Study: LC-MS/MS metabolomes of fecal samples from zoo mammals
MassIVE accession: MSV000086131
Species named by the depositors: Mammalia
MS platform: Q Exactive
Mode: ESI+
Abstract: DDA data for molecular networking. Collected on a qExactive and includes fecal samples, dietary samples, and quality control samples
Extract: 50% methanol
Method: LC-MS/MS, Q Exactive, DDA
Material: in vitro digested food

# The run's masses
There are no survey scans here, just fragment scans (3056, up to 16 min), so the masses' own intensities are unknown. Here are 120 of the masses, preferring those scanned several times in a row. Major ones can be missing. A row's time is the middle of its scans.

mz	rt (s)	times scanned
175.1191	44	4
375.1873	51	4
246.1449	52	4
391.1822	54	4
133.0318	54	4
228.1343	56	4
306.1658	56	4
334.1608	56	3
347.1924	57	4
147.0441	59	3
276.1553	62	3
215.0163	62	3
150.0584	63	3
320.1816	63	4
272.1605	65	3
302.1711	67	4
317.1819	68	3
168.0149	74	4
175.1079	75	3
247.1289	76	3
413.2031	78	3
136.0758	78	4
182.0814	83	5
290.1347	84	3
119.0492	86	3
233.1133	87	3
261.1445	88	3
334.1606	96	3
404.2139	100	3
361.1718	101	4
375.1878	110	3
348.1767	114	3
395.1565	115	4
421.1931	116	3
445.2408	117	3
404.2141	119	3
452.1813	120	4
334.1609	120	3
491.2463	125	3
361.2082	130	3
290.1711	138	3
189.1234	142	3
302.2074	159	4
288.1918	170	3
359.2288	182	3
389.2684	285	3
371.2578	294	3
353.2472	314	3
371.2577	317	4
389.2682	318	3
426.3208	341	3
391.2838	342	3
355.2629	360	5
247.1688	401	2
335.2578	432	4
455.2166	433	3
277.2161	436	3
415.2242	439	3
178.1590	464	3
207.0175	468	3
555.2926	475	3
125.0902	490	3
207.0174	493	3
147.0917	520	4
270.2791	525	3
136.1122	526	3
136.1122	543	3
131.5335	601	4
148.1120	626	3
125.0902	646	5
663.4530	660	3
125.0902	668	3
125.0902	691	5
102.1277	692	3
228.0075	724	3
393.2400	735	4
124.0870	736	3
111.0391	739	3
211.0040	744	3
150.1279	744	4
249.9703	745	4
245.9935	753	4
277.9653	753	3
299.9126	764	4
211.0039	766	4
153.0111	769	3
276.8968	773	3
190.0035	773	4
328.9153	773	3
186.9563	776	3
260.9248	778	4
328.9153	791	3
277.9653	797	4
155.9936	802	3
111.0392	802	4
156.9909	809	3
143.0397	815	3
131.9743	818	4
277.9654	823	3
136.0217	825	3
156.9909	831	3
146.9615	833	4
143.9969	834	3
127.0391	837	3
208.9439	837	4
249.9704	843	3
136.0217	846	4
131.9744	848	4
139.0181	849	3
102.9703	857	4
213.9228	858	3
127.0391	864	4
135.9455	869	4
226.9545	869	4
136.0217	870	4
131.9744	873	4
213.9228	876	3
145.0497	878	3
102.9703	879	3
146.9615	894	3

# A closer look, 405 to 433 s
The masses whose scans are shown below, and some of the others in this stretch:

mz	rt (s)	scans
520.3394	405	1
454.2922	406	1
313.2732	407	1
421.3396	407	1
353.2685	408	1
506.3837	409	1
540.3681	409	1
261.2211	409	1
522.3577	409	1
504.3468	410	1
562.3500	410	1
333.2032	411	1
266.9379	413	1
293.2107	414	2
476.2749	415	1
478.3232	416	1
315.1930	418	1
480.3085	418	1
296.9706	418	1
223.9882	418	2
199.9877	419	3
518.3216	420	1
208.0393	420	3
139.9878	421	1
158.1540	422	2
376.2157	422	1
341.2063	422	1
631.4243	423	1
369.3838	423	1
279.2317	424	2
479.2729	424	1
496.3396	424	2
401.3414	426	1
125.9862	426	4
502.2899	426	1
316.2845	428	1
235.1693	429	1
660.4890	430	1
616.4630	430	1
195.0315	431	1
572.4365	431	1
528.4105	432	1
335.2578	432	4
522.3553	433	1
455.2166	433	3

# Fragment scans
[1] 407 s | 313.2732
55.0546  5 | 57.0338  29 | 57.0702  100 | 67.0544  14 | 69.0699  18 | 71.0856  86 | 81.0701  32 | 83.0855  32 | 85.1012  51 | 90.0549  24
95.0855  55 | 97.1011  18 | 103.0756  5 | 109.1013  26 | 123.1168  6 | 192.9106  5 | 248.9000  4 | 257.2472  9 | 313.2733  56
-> The ion is C19H37O3+. Class: Glycerolipids. May be an in-source fragment.
Peak formulas, by exact mass:
55.0546 = C4H7+
57.0338 = C3H5O+
57.0702 = C4H9+
67.0544 = C5H7+
69.0699 = C5H9+
71.0856 = C5H11+
81.0701 = C6H9+
83.0855 = C6H11+
85.1012 = C6H13+
95.0855 = C7H11+
97.1011 = C7H13+
103.0756 = C5H11O2+
109.1013 = C8H13+
123.1168 = C9H15+
257.2472 = C16H33O2+ loss of C3H4O
313.2733 = C19H37O3+ (precursor)

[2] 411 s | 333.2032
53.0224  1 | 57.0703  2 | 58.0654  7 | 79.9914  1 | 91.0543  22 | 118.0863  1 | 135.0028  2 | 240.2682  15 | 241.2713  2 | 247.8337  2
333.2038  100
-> Ion formula probably C18H30NaO4+. This scan alone may not settle the call.
Peak formulas, by exact mass:
57.0703 = C4H9+
91.0543 = C7H7+
333.2038 = C18H30NaO4+ (precursor)

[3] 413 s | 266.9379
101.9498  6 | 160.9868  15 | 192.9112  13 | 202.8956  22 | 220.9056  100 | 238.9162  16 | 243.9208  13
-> Reads as inorganic or metal-containing ion.

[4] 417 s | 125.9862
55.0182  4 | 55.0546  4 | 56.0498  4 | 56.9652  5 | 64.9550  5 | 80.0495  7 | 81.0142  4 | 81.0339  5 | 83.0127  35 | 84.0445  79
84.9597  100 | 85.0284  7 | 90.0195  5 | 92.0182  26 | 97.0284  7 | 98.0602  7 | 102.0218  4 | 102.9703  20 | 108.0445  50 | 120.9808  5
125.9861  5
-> Reads as inorganic or metal-containing ion. This scan alone may not settle the call.

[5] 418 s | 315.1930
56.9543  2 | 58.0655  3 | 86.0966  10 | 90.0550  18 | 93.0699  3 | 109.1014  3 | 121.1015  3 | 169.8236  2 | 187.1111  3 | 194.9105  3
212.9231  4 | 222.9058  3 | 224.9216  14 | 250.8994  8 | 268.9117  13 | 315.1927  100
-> Low-mass fragments fit 121.1015 C9H13+, 109.1014 C8H13+, 93.0699 C7H9+, 90.0550 C3H8NO2+, 86.0966 C5H12N+, 58.0655 C3H8N+.

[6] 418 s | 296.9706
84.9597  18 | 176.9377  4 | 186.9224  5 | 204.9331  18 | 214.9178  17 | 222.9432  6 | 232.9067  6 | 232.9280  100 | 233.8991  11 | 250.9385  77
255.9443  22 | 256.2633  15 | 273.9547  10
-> Reads as inorganic or metal-containing ion.

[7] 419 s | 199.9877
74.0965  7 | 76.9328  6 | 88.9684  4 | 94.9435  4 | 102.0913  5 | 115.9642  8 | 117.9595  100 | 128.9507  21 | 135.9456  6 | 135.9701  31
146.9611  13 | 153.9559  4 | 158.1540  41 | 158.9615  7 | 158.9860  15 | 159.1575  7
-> Reads as inorganic or metal-containing ion.

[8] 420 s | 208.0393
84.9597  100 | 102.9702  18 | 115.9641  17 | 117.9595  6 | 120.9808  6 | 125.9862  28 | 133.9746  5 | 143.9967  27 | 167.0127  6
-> Reads as calcium adduct ion (CaC7H10N3O2+).

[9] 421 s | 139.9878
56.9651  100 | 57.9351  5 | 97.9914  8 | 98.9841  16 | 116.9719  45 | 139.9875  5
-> Reads as inorganic or metal-containing ion.

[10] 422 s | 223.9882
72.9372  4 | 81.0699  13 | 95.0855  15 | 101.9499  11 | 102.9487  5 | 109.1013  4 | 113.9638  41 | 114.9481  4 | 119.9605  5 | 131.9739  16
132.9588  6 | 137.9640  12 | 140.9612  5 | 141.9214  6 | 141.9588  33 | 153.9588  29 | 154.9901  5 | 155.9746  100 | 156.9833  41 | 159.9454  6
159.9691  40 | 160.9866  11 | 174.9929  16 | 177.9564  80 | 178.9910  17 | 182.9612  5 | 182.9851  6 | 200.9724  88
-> Reads as inorganic or metal-containing ion.

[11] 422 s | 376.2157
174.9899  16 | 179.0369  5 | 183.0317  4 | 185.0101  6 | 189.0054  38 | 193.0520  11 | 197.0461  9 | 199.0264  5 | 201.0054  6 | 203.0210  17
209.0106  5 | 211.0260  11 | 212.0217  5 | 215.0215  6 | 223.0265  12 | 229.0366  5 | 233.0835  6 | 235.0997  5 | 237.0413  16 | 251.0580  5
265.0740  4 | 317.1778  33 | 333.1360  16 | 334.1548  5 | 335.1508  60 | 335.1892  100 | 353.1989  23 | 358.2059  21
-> Reads as calcium adduct ion (CaC17H37N2O2Cl+).

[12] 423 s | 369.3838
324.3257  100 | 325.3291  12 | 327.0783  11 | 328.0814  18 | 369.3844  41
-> Ion formula probably C23H49N2O+. The call may need more than this one scan.
Peak formulas, by exact mass:
324.3257 = C21H42NO+ loss of C2H7N
369.3844 = C23H49N2O+ (precursor)
Candidates for C23H48N2O [M+H]+, with the chance of each:
Stearamidopropyl dimethylamine, CCCCCCCCCCCCCCCCCC(=O)NCCCN(C)C (56%)
something else (44%)

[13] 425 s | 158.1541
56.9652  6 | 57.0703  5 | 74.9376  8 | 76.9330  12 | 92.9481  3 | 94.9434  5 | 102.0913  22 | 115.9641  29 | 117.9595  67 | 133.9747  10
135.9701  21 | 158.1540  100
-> Ion formula probably C9H20NO+. The call may need more than this one scan.

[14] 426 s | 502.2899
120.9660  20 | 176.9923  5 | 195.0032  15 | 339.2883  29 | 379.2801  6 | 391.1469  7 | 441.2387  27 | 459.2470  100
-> [M+Na]+ of LPE 18:1, C23H46NO7P; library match, given at the level the spectrum supports. Compound class: lysophosphatidylethanolamine.
Peak formulas, by exact mass:
176.9923 = C3H7NaO5P+
195.0032 = C3H9NaO6P+
339.2883 = C21H39O3+
441.2387 = C21H39NaO6P+ loss of C2H7NO
459.2470 = C21H41NaO7P+ loss of C2H5N

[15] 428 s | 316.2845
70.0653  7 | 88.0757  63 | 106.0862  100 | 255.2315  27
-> Ion C18H38NO3+, likely [M+H]+ of C18H37NO3; structure open. Class: Fatty Acyls.
Peak formulas, by exact mass:
70.0653 = C4H8N+
88.0757 = C4H10NO+
106.0862 = C4H12NO2+
255.2315 = C16H31O2+ loss of C2H7NO

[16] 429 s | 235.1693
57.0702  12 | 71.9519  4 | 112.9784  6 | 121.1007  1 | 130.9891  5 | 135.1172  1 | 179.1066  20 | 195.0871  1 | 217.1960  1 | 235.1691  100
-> Ion C15H23O2+, likely [M+H]+ of C15H22O2; structure open. This scan alone may not settle the call.
Peak formulas, by exact mass:
57.0702 = C4H9+
121.1007 = C9H13+
135.1172 = C10H15+
179.1066 = C11H15O2+ loss of C4H8
235.1691 = C15H23O2+ (precursor)
Candidates for C15H22O2 [M+H]+, with the chance of each:
3,5-Ditert-butyl-4-hydroxybenzaldehyde, CC(C)(C)c1cc(C=O)cc(C(C)(C)C)c1O (42%)
3,5-Di-tert-butylsalicylaldehyde, CC(C)(C)c1cc(C=O)c(O)c(C(C)(C)C)c1 (9%)
5-tert-butyl-2,2,7-trimethyl-3H-1-benzofuran-6-ol, Cc1c(O)c(C(C)(C)C)cc2c1OC(C)(C)C2 (3%)
something else (46%)

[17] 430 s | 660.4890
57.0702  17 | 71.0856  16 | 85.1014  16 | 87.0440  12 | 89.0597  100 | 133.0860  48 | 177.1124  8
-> [M+NH4]+ of C32H66O12; a weak lead is CCCCCCCCCCOCCOCCOCCOCCOCCOCCOCCOCCOCCOCCOCCO or something close to it. Class: Organooxygen compounds.
Peak formulas, by exact mass:
57.0702 = C4H9+
71.0856 = C5H11+
85.1014 = C6H13+
87.0440 = C4H7O2+
89.0597 = C4H9O2+
133.0860 = C6H13O3+
177.1124 = C8H17O4+

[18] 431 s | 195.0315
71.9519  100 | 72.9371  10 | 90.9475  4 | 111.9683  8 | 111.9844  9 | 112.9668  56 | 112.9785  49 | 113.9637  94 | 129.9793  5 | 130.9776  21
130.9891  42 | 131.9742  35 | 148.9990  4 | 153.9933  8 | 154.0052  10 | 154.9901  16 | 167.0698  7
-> Reads as inorganic or metal-containing ion.

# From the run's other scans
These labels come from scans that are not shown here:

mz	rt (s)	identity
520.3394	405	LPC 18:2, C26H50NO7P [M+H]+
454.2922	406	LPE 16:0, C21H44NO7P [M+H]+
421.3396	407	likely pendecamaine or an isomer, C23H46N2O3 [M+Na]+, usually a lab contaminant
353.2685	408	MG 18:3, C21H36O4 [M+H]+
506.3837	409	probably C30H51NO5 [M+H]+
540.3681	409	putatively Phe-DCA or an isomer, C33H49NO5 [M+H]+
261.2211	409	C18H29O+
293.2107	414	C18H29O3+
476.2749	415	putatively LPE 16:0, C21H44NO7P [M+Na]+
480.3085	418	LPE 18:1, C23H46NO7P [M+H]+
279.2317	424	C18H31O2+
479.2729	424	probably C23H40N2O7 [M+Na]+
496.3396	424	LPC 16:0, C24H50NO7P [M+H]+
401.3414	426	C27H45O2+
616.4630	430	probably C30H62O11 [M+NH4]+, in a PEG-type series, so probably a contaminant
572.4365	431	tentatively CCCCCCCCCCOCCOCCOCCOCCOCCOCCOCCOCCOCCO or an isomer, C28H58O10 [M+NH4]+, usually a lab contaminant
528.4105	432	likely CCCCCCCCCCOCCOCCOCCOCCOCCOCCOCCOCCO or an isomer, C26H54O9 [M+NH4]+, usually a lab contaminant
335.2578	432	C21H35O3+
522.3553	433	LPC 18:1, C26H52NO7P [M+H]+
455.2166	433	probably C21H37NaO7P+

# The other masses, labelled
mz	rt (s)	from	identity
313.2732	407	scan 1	C19H37O3+
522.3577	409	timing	probably [M+H-H2O]+ of the molecule that gives 540.3681 (putatively Phe-DCA or an isomer)
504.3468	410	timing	probably [M+H-2H2O]+ of the molecule that gives 540.3681 (putatively Phe-DCA or an isomer)
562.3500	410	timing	probably [M+Na]+ of the molecule that gives 540.3681 (putatively Phe-DCA or an isomer)
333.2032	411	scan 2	tentatively C18H30NaO4+
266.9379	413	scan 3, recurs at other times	probably an inorganic or metal-containing ion (perhaps background, or a peak's tail)
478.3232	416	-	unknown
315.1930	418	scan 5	unknown
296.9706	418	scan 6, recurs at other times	probably an inorganic or metal-containing ion (perhaps background, or a peak's tail)
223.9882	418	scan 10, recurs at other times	probably an inorganic or metal-containing ion (perhaps background, or a peak's tail)
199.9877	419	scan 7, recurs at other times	probably an inorganic or metal-containing ion (perhaps background, or a peak's tail)
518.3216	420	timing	probably [M+Na]+ of the molecule that gives 496.3396 (LPC 16:0)
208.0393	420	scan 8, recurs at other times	probably a calcium adduct ion (perhaps background, or a peak's tail)
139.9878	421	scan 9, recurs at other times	probably an inorganic or metal-containing ion (perhaps background, or a peak's tail)
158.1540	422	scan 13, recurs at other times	tentatively C9H20NO+ (perhaps background, or a peak's tail)
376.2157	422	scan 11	probably a calcium adduct ion
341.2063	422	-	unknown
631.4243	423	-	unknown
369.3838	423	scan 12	tentatively C23H49N2O+
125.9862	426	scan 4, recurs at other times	probably an inorganic or metal-containing ion (perhaps background, or a peak's tail)
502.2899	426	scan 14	putatively LPE 18:1, C23H46NO7P [M+Na]+
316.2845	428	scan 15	probably C18H37NO3 [M+H]+
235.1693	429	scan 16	probably C15H22O2 [M+H]+
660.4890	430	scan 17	tentatively CCCCCCCCCCOCCOCCOCCOCCOCCOCCOCCOCCOCCOCCOCCO or an isomer, C32H66O12 [M+NH4]+, usually a lab contaminant
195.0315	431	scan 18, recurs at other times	probably an inorganic or metal-containing ion (perhaps background, or a peak's tail)

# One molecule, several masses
- At 409 s, 4 masses probably come from one molecule, putatively Phe-DCA or an isomer (C33H49NO5): 540.3681 [M+H]+, 562.3500 [M+Na]+, 522.3577 [M+H-H2O]+ and 504.3468 [M+H-2H2O]+.
- At 424 s, 2 masses probably come from one molecule, LPC 16:0 (C24H50NO7P): 496.3396 [M+H]+ and 518.3216 [M+Na]+.